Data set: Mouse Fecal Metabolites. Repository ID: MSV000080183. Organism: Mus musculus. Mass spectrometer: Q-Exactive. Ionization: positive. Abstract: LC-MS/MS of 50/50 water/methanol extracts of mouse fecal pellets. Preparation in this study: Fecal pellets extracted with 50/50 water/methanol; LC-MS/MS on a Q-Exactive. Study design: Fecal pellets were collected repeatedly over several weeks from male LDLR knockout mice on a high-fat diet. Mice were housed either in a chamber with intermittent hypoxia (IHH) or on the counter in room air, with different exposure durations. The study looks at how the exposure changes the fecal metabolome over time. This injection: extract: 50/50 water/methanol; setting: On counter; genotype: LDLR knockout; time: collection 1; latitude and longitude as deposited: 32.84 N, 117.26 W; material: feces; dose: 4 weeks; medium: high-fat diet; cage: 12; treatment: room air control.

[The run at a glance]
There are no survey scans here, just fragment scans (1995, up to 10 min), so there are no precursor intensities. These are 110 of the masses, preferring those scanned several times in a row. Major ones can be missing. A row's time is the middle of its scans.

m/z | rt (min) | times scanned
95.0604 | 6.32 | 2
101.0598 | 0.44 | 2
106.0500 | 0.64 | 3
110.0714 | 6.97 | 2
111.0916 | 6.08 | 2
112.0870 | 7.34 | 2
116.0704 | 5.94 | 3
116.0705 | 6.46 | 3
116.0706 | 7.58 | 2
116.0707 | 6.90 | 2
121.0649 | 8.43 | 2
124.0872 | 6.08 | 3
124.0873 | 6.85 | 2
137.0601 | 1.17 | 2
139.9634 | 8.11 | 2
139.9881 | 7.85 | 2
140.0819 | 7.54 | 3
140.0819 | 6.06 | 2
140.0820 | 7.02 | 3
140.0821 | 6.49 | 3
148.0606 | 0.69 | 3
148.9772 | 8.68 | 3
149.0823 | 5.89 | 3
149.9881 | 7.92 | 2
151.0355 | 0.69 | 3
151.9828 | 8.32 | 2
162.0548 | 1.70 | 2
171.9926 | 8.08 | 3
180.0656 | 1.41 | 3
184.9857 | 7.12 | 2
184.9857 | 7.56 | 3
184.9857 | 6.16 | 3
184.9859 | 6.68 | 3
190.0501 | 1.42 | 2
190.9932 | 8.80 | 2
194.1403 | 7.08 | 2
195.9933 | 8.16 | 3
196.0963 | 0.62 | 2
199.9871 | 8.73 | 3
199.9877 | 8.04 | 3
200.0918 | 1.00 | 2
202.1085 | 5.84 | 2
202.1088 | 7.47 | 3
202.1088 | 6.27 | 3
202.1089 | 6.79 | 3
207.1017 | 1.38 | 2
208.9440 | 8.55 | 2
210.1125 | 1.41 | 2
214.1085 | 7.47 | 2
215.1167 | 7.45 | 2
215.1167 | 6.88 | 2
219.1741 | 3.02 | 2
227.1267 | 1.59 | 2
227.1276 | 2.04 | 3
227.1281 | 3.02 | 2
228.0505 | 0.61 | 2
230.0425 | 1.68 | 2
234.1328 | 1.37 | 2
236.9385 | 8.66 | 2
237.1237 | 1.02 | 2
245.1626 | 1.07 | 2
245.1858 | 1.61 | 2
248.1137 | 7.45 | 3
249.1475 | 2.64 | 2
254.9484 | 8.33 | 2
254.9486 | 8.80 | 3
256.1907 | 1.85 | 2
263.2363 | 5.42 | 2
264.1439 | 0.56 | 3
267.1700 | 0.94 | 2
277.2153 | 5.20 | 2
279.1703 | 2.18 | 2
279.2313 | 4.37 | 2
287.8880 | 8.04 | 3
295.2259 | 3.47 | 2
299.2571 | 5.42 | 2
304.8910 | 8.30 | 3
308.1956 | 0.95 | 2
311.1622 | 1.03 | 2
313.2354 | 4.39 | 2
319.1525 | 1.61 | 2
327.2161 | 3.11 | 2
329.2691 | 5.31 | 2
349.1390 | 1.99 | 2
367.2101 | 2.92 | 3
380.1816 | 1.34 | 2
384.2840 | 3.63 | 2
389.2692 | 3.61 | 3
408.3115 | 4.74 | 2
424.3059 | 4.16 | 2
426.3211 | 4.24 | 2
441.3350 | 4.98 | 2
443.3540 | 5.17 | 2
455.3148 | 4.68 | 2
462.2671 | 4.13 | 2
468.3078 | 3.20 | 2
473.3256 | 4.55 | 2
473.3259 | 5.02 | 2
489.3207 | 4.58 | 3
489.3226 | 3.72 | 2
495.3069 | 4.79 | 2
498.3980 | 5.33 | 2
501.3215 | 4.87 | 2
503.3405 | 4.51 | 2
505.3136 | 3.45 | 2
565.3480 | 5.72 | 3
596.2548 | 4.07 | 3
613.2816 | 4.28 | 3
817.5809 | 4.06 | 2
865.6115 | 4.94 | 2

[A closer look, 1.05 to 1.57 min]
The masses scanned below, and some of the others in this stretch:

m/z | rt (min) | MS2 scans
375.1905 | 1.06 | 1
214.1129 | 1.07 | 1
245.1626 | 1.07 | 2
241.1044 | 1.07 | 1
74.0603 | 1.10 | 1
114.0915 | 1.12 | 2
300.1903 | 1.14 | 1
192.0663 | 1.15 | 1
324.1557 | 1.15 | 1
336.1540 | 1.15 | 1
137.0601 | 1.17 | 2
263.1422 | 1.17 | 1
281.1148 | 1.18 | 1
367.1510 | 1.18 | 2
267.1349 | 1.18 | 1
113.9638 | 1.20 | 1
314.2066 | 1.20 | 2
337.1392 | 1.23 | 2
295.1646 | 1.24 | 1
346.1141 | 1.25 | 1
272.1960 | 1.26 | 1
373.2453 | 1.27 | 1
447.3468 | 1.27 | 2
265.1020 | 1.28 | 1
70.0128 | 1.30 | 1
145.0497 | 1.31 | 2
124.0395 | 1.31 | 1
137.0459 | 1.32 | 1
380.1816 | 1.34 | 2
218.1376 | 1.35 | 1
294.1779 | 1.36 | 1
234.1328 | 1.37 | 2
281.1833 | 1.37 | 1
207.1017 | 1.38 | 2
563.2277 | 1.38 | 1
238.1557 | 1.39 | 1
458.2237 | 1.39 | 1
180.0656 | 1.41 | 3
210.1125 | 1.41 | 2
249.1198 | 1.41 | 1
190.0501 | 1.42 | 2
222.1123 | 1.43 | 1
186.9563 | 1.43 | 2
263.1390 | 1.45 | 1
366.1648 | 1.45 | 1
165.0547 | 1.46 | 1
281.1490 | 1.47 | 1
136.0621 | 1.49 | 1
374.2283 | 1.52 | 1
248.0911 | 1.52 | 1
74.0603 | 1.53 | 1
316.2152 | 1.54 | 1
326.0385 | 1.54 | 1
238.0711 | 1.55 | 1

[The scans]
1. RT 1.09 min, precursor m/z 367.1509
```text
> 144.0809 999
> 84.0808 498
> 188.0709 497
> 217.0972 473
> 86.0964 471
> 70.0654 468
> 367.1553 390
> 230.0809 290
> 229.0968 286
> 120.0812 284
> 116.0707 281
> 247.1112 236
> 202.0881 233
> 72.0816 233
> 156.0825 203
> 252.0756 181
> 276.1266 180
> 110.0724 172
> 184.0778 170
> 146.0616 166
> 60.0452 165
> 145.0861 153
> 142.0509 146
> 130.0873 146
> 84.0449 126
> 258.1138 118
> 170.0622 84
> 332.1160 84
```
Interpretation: Tentatively 1-beta-D-Glucopyranosyl-L-tryptophan, NC(Cc1cn(C2OC(CO)C(O)C(O)C2O)c2ccccc12)C(=O)O or a related isomer (C17H22N2O7, [M+H]+). Confidence 0.70.
Ranked candidates for C17H22N2O7 [M+H]+:
  1-beta-D-Glucopyranosyl-L-tryptophan, NC(Cc1cn(C2OC(CO)C(O)C(O)C2O)c2ccccc12)C(=O)O, p=21%
  Tryptophan 2-C-mannoside, NC(Cc1c(C2OC(CO)C(O)C(O)C2O)[nH]c2ccccc12)C(=O)O, p=7%
  something else, p=72%
Fragment ions:
  m/z 60.0452 C2H6NO+
  m/z 70.0654 C4H8N+
  m/z 72.0816 C4H10N+
  m/z 84.0449 C4H6NO+
  m/z 84.0808 C5H10N+
  m/z 86.0964 C5H12N+
  m/z 116.0707 C5H10NO2+
  m/z 120.0812 C8H10N+
  m/z 130.0873 C6H12NO2+
  m/z 142.0509 C6H8NO3+
  m/z 144.0809 C10H10N+
  m/z 188.0709 C11H10NO2+
  m/z 217.0972 C12H13N2O2+
  m/z 229.0968 C13H13N2O2+
  m/z 230.0809 C13H12NO3+
  m/z 258.1138 C15H16NO3+

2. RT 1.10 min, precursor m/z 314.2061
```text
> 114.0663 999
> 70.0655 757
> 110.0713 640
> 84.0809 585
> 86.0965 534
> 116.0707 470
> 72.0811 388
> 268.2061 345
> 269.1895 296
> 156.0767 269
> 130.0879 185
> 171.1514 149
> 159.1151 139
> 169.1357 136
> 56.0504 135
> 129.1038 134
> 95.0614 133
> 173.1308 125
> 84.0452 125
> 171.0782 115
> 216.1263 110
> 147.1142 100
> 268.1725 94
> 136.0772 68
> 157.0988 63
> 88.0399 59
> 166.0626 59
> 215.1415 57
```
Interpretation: Fragments with one fitting formula: 116.0707 C5H10NO2+, 95.0614 C5H7N2+, 88.0399 C3H6NO2+, 86.0965 C5H12N+, 84.0809 C5H10N+, 84.0452 C4H6NO+, 72.0811 C4H10N+, 70.0655 C4H8N+, 56.0504 C3H6N+. Commonly read as 86.0965 (leucine or isoleucine immonium), 84.0809 (lysine or pipecolate immonium), 70.0655 (proline immonium), though other structures fit.

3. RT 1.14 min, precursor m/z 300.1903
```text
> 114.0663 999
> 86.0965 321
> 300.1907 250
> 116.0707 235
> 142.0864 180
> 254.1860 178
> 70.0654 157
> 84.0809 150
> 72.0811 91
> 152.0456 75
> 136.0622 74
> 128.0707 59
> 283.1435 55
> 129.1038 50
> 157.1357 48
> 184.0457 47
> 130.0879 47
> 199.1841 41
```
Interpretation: C14H26N3O4+; most likely C14H25N3O4 as [M+H]+. No structure assigned. This scan alone may not settle the call. Confidence 0.74.
Ranked candidates for C14H25N3O4 [M+H]+:
  Ile-Pro-Ala, CCC(C)C(N)C(=O)N1CCCC1C(=O)NC(C)C(=O)O, p=13%
  Leu-Pro-Ala, CC(C)CC(N)C(=O)N1CCCC1C(=O)NC(C)C(=O)O, p=3%
  something else, p=84%
Fragment ions:
  m/z 70.0654 C4H8N+
  m/z 72.0811 C4H10N+
  m/z 84.0809 C5H10N+
  m/z 86.0965 C5H12N+
  m/z 114.0663 C4H8N3O+
  m/z 128.0707 C6H10NO2+
  m/z 142.0864 C7H12NO2+
  m/z 152.0456 C6H6N3O2+
  m/z 254.1860 C13H24N3O2+ loss of CH2O2
  m/z 300.1907 precursor

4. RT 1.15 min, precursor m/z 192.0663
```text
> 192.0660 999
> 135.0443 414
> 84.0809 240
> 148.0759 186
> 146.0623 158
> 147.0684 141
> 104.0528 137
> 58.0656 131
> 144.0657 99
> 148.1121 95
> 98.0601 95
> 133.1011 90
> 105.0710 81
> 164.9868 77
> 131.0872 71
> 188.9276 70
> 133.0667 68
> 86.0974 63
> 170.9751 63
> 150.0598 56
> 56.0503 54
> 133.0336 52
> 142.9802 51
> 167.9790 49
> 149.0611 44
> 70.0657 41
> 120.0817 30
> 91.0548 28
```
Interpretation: Tentative composition C10H10NO3+. May be an in-source fragment.

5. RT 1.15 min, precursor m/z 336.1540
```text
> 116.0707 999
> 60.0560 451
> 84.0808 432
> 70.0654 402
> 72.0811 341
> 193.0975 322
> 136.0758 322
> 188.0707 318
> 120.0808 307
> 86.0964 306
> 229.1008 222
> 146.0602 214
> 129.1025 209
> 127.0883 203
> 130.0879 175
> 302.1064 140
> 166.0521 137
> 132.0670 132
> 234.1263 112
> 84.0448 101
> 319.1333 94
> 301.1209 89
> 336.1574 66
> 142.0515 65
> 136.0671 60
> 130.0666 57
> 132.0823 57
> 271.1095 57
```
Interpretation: C16H22N3O5+; most likely C16H21N3O5 as [M+H]+. No structure assigned. Confidence 0.96.
Ranked candidates for C16H21N3O5 [M+H]+:
  NCC(=O)NC(Cc1ccccc1)C(=O)N1CC(O)CC1C(=O)O (in silico), p=7%
  NC(Cc1ccccc1)C(=O)NCC(=O)N1CC(O)CC1C(=O)O (in silico), p=5%
  something else, p=88%
Fragment ions:
  m/z 70.0654 C4H8N+
  m/z 72.0811 C4H10N+
  m/z 84.0448 C4H6NO+
  m/z 84.0808 C5H10N+
  m/z 86.0964 C5H12N+
  m/z 116.0707 C5H10NO2+
  m/z 120.0808 C8H10N+
  m/z 129.1025 C6H13N2O+
  m/z 136.0758 C8H10NO+
  m/z 146.0602 C9H8NO+
  m/z 188.0707 C11H10NO2+
  m/z 193.0975 C10H13N2O2+
  m/z 271.1095 C15H15N2O3+
  m/z 301.1209 C16H17N2O4+ loss of H2O + NH3
  m/z 336.1574 precursor

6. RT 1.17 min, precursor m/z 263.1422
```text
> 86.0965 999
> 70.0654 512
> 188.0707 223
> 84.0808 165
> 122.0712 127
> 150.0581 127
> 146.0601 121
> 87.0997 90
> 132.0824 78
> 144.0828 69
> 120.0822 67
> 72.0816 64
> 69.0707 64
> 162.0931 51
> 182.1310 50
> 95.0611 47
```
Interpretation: Tentatively Leu-met, CSCCC(NC(=O)C(N)CC(C)C)C(=O)O or a related isomer (C11H22N2O3S, [M+H]+). Confidence 0.69. Likely class: Carboxylic acids and derivatives.
Fragment ions:
  m/z 69.0707 C5H9+
  m/z 70.0654 C4H8N+
  m/z 72.0816 C4H10N+
  m/z 84.0808 C5H10N+
  m/z 86.0965 C5H12N+
  m/z 95.0611 C5H7N2+
  m/z 120.0822 C8H10N+
  m/z 150.0581 C5H12NO2S+

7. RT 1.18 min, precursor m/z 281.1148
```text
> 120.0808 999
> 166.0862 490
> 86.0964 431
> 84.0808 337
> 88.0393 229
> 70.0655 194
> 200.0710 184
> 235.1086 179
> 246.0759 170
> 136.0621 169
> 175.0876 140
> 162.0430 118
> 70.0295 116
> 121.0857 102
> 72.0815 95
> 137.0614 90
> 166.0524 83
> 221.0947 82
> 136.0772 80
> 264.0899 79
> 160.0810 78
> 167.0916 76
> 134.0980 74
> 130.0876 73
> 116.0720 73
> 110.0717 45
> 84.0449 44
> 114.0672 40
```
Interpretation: [M+H]+ of C13H16N2O5; probably Asp-Phe, NC(CC(=O)O)C(=O)NC(Cc1ccccc1)C(=O)O or a near isomer. Confidence 0.80. Likely class: Carboxylic acids and derivatives.
Fragment ions:
  m/z 70.0295 C3H4NO+
  m/z 70.0655 C4H8N+
  m/z 72.0815 C4H10N+
  m/z 84.0449 C4H6NO+
  m/z 84.0808 C5H10N+
  m/z 86.0964 C5H12N+
  m/z 88.0393 C3H6NO2+
  m/z 116.0720 C5H10NO2+
  m/z 120.0808 C8H10N+
  m/z 130.0876 C6H12NO2+
  m/z 166.0862 C9H12NO2+
  m/z 175.0876 C10H11N2O+
  m/z 200.0710 C12H10NO2+
  m/z 235.1086 C12H15N2O3+ loss of CH2O2
  m/z 246.0759 C13H12NO4+ loss of H2O + NH3

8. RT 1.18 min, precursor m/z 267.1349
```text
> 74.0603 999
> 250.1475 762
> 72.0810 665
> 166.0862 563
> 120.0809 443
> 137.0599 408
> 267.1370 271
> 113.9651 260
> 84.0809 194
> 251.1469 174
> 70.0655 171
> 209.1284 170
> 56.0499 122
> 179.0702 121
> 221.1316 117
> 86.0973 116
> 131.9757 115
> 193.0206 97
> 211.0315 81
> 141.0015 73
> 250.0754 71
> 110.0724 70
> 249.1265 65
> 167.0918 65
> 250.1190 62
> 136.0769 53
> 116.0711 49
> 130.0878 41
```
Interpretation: [M+H]+ of C13H18N2O4; probably H-Thr-Phe-OH, CC(O)C(N)C(=O)NC(Cc1ccccc1)C(=O)O or a near isomer. Confidence 0.78. Likely class: Carboxylic acids and derivatives.
Fragment ions:
  m/z 56.0499 C3H6N+
  m/z 70.0655 C4H8N+
  m/z 72.0810 C4H10N+
  m/z 74.0603 C3H8NO+
  m/z 84.0809 C5H10N+
  m/z 86.0973 C5H12N+
  m/z 116.0711 C5H10NO2+
  m/z 120.0809 C8H10N+
  m/z 136.0769 C8H10NO+
  m/z 137.0599 C8H9O2+
  m/z 166.0862 C9H12NO2+
  m/z 179.0702 C10H11O3+ loss of C3H8N2O
  m/z 209.1284 C11H17N2O2+ loss of C2H2O2
  m/z 267.1370 precursor

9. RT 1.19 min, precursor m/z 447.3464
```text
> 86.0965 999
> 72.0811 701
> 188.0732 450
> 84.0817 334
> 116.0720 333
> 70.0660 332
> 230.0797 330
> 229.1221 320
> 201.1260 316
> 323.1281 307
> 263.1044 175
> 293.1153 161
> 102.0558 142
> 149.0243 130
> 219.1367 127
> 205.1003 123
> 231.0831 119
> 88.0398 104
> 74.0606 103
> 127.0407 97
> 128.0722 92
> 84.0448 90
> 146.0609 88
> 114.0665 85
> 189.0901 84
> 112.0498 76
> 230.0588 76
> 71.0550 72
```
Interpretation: Fragments with one fitting formula: 116.0720 C5H10NO2+, 112.0498 C4H6N3O+, 102.0558 C4H8NO2+, 88.0398 C3H6NO2+, 86.0965 C5H12N+, 84.0817 C5H10N+, 84.0448 C4H6NO+, 74.0606 C3H8NO+, 72.0811 C4H10N+, 70.0660 C4H8N+. Commonly read as 86.0965 (leucine or isoleucine immonium), 84.0817 (lysine or pipecolate immonium), 70.0660 (proline immonium), though other structures fit.

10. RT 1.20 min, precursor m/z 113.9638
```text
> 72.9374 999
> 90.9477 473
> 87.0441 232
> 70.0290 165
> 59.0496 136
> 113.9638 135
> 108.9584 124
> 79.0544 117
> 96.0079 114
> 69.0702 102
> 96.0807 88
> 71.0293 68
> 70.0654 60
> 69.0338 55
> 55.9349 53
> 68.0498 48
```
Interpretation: Reads as iron adduct ion (FeC2H4NO+). Confidence 0.97.

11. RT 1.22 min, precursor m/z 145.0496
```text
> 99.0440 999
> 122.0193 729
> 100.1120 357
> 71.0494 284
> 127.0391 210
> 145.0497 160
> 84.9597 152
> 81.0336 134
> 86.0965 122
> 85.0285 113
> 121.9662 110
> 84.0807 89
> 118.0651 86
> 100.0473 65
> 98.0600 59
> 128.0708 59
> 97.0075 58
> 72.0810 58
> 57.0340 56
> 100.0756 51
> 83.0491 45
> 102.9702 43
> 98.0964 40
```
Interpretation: Precursor loses H2O to 127.0391, CH2O2 to 99.0440, CH2O2 + H2O to 81.0336, C2H2O3 to 71.0494. Fragments with one fitting formula: 85.0285 C4H5O2+, 57.0340 C3H5O+.

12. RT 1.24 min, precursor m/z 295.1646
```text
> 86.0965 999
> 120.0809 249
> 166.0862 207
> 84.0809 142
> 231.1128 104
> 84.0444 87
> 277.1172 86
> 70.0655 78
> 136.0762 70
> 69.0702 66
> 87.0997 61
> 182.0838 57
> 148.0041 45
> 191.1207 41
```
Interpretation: Tentatively H-Leu-Tyr-OH, CC(C)CC(N)C(=O)NC(Cc1ccc(O)cc1)C(=O)O or a related isomer (C15H22N2O4, [M+H]+). Confidence 0.54.
Fragment ions:
  m/z 69.0702 C5H9+
  m/z 70.0655 C4H8N+
  m/z 84.0444 C4H6NO+
  m/z 84.0809 C5H10N+
  m/z 86.0965 C5H12N+
  m/z 120.0809 C8H10N+
  m/z 136.0762 C8H10NO+
  m/z 166.0862 C9H12NO2+
  m/z 231.1128 C13H15N2O2+

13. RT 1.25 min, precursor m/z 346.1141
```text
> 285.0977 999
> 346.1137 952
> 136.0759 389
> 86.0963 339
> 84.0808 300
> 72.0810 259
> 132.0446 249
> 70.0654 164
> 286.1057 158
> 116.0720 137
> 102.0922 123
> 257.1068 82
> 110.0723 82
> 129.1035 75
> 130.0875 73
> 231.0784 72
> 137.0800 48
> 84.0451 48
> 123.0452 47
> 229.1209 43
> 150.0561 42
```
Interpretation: Fragments with one fitting formula: 130.0875 C6H12NO2+, 129.1035 C6H13N2O+, 116.0720 C5H10NO2+, 102.0922 C5H12NO+, 86.0963 C5H12N+, 84.0808 C5H10N+, 72.0810 C4H10N+, 70.0654 C4H8N+. Commonly read as 86.0963 (leucine or isoleucine immonium), 84.0808 (lysine or pipecolate immonium), 70.0654 (proline immonium), though other structures fit. Tentative formulas, best first: C15H16N5O5+ 0.23.

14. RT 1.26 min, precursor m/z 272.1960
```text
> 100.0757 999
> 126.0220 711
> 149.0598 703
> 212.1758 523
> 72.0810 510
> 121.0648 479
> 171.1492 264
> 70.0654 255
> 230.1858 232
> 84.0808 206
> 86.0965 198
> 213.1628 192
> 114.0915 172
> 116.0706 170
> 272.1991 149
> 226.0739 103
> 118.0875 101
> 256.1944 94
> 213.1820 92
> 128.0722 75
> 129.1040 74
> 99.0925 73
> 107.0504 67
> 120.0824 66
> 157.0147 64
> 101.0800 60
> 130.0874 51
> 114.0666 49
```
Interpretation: Tentative composition C13H26N3O3+. Confidence 0.70. Likely class: Carboxylic acids and derivatives.
Fragment ions:
  m/z 70.0654 C4H8N+
  m/z 72.0810 C4H10N+
  m/z 84.0808 C5H10N+
  m/z 86.0965 C5H12N+
  m/z 99.0925 C5H11N2+
  m/z 100.0757 C5H10NO+
  m/z 107.0504 C7H7O+
  m/z 114.0666 C4H8N3O+
  m/z 114.0915 C6H12NO+
  m/z 116.0706 C5H10NO2+
  m/z 118.0875 C5H12NO2+
  m/z 121.0648 C8H9O+
  m/z 130.0874 C6H12NO2+
  m/z 149.0598 C9H9O2+
  m/z 171.1492 C9H19N2O+
  m/z 212.1758 C11H22N3O+ loss of C2H4O2
  m/z 230.1858 C11H24N3O2+ loss of C2H2O
  m/z 272.1991 precursor

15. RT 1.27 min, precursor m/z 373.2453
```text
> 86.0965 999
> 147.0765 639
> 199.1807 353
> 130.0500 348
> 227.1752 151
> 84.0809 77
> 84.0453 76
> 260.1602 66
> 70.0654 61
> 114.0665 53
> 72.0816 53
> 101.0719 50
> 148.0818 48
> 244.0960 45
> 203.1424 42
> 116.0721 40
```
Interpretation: Tentatively Ile-Ile-Gln, CCC(C)C(N)C(=O)NC(C(=O)NC(CCC(N)=O)C(=O)O)C(C)CC or a related isomer (C17H32N4O5, [M+H]+). Confidence 0.52.
Ranked candidates for C17H32N4O5 [M+H]+:
  Ile-Ile-Gln, CCC(C)C(N)C(=O)NC(C(=O)NC(CCC(N)=O)C(=O)O)C(C)CC, p=12%
  Ile-Leu-Gln, CCC(C)C(N)C(=O)NC(CC(C)C)C(=O)NC(CCC(N)=O)C(=O)O, p=4%
  Leu-Leu-Gln, CC(C)CC(N)C(=O)NC(CC(C)C)C(=O)NC(CCC(N)=O)C(=O)O, p=3%
  something else, p=81%
Fragment ions:
  m/z 70.0654 C4H8N+
  m/z 72.0816 C4H10N+
  m/z 84.0453 C4H6NO+
  m/z 84.0809 C5H10N+
  m/z 86.0965 C5H12N+
  m/z 101.0719 C4H9N2O+
  m/z 114.0665 C4H8N3O+
  m/z 130.0500 C5H8NO3+
  m/z 147.0765 C5H11N2O3+
  m/z 199.1807 C11H23N2O+
  m/z 203.1424 C14H19O+
  m/z 227.1752 C12H23N2O2+
  m/z 260.1602 C11H22N3O4+

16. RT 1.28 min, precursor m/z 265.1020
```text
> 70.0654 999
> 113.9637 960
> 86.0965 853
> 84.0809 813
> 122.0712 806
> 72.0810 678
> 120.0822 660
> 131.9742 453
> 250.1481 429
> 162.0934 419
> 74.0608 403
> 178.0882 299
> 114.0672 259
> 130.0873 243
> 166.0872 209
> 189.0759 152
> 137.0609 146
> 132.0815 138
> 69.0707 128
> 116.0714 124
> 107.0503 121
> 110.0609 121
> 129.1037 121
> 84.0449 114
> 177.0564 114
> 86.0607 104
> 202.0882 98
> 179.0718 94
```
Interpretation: Fragments with one fitting formula: 132.0815 C9H10N+, 130.0873 C6H12NO2+, 116.0714 C5H10NO2+, 110.0609 C6H8NO+, 107.0503 C7H7O+, 86.0965 C5H12N+, 86.0607 C4H8NO+, 84.0809 C5H10N+, 84.0449 C4H6NO+, 74.0608 C3H8NO+, 72.0810 C4H10N+, 70.0654 C4H8N+, 69.0707 C5H9+. Commonly read as 86.0965 (leucine or isoleucine immonium), 84.0809 (lysine or pipecolate immonium), 70.0654 (proline immonium), though other structures fit.

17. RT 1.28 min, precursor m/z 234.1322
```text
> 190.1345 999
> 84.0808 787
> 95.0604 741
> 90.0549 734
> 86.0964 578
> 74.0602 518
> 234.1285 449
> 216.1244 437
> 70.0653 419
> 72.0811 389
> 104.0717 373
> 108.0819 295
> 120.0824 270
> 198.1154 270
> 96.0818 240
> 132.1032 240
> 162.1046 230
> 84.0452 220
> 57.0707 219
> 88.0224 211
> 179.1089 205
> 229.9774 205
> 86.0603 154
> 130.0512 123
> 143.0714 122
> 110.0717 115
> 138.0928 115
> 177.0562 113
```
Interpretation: Tentative composition C10H20NO5+. Confidence 0.69. Likely class: Carboxylic acids and derivatives.
Fragment ions:
  m/z 57.0707 C4H9+
  m/z 70.0653 C4H8N+
  m/z 72.0811 C4H10N+
  m/z 74.0602 C3H8NO+
  m/z 84.0452 C4H6NO+
  m/z 84.0808 C5H10N+
  m/z 86.0603 C4H8NO+
  m/z 86.0964 C5H12N+
  m/z 90.0549 C3H8NO2+
  m/z 96.0818 C6H10N+
  m/z 104.0717 C4H10NO2+
  m/z 108.0819 C7H10N+
  m/z 130.0512 C5H8NO3+
  m/z 132.1032 C6H14NO2+
  m/z 143.0714 C7H11O3+ loss of C3H9NO2
  m/z 216.1244 C10H18NO4+ loss of H2O

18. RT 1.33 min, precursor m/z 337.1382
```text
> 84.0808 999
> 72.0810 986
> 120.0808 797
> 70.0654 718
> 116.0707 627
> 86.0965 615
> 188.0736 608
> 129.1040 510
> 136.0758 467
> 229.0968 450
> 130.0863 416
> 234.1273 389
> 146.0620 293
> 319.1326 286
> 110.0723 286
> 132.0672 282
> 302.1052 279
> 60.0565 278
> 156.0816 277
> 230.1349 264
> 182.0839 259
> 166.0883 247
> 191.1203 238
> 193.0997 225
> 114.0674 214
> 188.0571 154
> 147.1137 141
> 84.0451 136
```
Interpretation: C16H21N2O6+; most likely C16H20N2O6 as [M+H]+. No structure assigned. Confidence 0.92.
Fragment ions:
  m/z 70.0654 C4H8N+
  m/z 72.0810 C4H10N+
  m/z 84.0451 C4H6NO+
  m/z 84.0808 C5H10N+
  m/z 86.0965 C5H12N+
  m/z 116.0707 C5H10NO2+
  m/z 120.0808 C8H10N+
  m/z 130.0863 C6H12NO2+
  m/z 136.0758 C8H10NO+
  m/z 147.1137 C6H15N2O2+
  m/z 156.0816 C11H10N+
  m/z 193.0997 C15H13+
  m/z 229.0968 C13H13N2O2+

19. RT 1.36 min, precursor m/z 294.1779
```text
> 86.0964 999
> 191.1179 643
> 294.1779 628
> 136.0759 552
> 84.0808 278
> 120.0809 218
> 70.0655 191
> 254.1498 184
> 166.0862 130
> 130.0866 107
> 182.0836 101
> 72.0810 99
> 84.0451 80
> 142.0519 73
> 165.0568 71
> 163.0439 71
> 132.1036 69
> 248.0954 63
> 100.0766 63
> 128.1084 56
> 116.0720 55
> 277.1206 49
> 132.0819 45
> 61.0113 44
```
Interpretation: Fragments with one fitting formula: 128.1084 C7H14NO+, 116.0720 C5H10NO2+, 100.0766 C5H10NO+, 86.0964 C5H12N+, 84.0808 C5H10N+, 84.0451 C4H6NO+, 72.0810 C4H10N+, 70.0655 C4H8N+. Commonly read as 86.0964 (leucine or isoleucine immonium), 84.0808 (lysine or pipecolate immonium), 70.0655 (proline immonium), though other structures fit.

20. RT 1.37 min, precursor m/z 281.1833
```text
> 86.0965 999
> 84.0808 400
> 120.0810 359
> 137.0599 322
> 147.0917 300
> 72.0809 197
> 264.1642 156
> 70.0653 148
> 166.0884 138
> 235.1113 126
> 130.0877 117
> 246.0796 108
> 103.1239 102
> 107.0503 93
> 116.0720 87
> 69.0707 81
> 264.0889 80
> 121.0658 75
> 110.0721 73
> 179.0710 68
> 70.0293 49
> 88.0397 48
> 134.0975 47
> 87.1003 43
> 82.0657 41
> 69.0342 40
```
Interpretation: Fragments with one fitting formula: 116.0720 C5H10NO2+, 103.1239 C5H15N2+, 86.0965 C5H12N+, 84.0808 C5H10N+, 72.0809 C4H10N+, 70.0653 C4H8N+, 69.0707 C5H9+. Commonly read as 86.0965 (leucine or isoleucine immonium), 84.0808 (lysine or pipecolate immonium), though other structures fit.

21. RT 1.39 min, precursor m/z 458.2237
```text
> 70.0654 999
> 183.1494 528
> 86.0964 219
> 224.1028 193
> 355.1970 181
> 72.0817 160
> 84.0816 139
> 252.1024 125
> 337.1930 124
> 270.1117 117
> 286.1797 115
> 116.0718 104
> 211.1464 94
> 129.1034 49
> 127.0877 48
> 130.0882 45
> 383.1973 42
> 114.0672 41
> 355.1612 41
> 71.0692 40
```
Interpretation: C19H32N5O8+; most likely C19H31N5O8 as [M+H]+. No structure assigned. Confidence 0.98. Likely class: Polypeptides.
Fragment ions:
  m/z 70.0654 C4H8N+
  m/z 72.0817 C4H10N+
  m/z 84.0816 C5H10N+
  m/z 86.0964 C5H12N+
  m/z 114.0672 C4H8N3O+
  m/z 116.0718 C5H10NO2+
  m/z 127.0877 C6H11N2O+
  m/z 129.1034 C6H13N2O+
  m/z 183.1494 C10H19N2O+
  m/z 211.1464 C16H19+
  m/z 224.1028 C10H14N3O3+
  m/z 252.1024 C16H14NO2+
  m/z 270.1117 C16H16NO3+
  m/z 355.1612 C15H23N4O6+
  m/z 355.1970 C16H27N4O5+

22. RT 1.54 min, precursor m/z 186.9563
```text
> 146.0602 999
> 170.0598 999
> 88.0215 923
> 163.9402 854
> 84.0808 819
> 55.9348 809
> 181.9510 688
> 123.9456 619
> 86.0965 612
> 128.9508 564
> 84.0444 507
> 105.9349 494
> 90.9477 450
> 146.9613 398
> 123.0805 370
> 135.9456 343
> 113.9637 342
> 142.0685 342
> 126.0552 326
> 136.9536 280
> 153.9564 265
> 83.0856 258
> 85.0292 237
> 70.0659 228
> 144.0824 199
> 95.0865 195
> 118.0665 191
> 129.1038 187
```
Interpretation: Reads as iron adduct ion (FeC4H5NO4+). Confidence 0.97.

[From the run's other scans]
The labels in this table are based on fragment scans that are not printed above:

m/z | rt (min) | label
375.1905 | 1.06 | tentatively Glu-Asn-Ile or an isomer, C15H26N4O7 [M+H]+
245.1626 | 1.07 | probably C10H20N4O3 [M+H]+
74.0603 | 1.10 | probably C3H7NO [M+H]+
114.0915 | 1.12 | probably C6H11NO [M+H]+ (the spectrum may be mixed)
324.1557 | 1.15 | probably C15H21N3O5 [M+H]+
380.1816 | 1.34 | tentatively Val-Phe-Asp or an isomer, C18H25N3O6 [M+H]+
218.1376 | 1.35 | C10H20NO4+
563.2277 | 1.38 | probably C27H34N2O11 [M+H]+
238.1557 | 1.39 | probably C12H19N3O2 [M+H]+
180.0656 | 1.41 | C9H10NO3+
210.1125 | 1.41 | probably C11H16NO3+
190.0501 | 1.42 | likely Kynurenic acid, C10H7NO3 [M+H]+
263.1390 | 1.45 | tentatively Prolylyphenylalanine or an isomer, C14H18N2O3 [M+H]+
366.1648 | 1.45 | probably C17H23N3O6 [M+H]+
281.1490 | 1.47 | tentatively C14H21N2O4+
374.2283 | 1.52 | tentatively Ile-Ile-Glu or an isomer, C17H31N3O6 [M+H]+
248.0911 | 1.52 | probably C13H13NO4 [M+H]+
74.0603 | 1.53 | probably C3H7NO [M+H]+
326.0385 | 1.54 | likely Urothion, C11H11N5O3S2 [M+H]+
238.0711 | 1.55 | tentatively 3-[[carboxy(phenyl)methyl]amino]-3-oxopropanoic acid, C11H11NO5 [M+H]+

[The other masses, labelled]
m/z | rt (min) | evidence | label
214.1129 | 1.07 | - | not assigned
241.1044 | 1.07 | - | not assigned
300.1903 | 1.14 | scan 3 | probably C14H25N3O4 [M+H]+
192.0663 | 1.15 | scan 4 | tentatively C10H10NO3+
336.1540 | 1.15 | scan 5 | probably C16H21N3O5 [M+H]+
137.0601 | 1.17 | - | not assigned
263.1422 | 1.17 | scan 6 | tentatively Leu-met or an isomer, C11H22N2O3S [M+H]+
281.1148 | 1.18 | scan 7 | likely Asp-Phe or an isomer, C13H16N2O5 [M+H]+
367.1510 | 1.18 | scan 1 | tentatively 1-beta-D-Glucopyranosyl-L-tryptophan or an isomer, C17H22N2O7 [M+H]+
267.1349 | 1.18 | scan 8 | likely H-Thr-Phe-OH or an isomer, C13H18N2O4 [M+H]+
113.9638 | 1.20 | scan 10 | probably an iron adduct ion
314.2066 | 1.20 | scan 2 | not assigned
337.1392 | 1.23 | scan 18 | probably C16H20N2O6 [M+H]+
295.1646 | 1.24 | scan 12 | tentatively H-Leu-Tyr-OH or an isomer, C15H22N2O4 [M+H]+
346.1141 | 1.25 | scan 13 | not assigned
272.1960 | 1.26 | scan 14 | tentatively C13H26N3O3+
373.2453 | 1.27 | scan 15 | tentatively Ile-Ile-Gln or an isomer, C17H32N4O5 [M+H]+
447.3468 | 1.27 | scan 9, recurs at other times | not assigned (perhaps background, or a peak's tail)
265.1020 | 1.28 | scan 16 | not assigned
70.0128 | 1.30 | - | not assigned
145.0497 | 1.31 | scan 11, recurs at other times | not assigned (perhaps background, or a peak's tail)
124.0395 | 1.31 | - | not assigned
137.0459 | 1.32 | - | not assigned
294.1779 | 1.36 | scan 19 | not assigned
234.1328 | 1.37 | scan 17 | tentatively C10H20NO5+
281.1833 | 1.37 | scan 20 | not assigned
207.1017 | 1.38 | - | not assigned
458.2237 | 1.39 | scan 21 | probably C19H31N5O8 [M+H]+
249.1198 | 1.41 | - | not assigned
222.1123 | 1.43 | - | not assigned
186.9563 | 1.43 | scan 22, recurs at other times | probably an iron adduct ion (perhaps background, or a peak's tail)
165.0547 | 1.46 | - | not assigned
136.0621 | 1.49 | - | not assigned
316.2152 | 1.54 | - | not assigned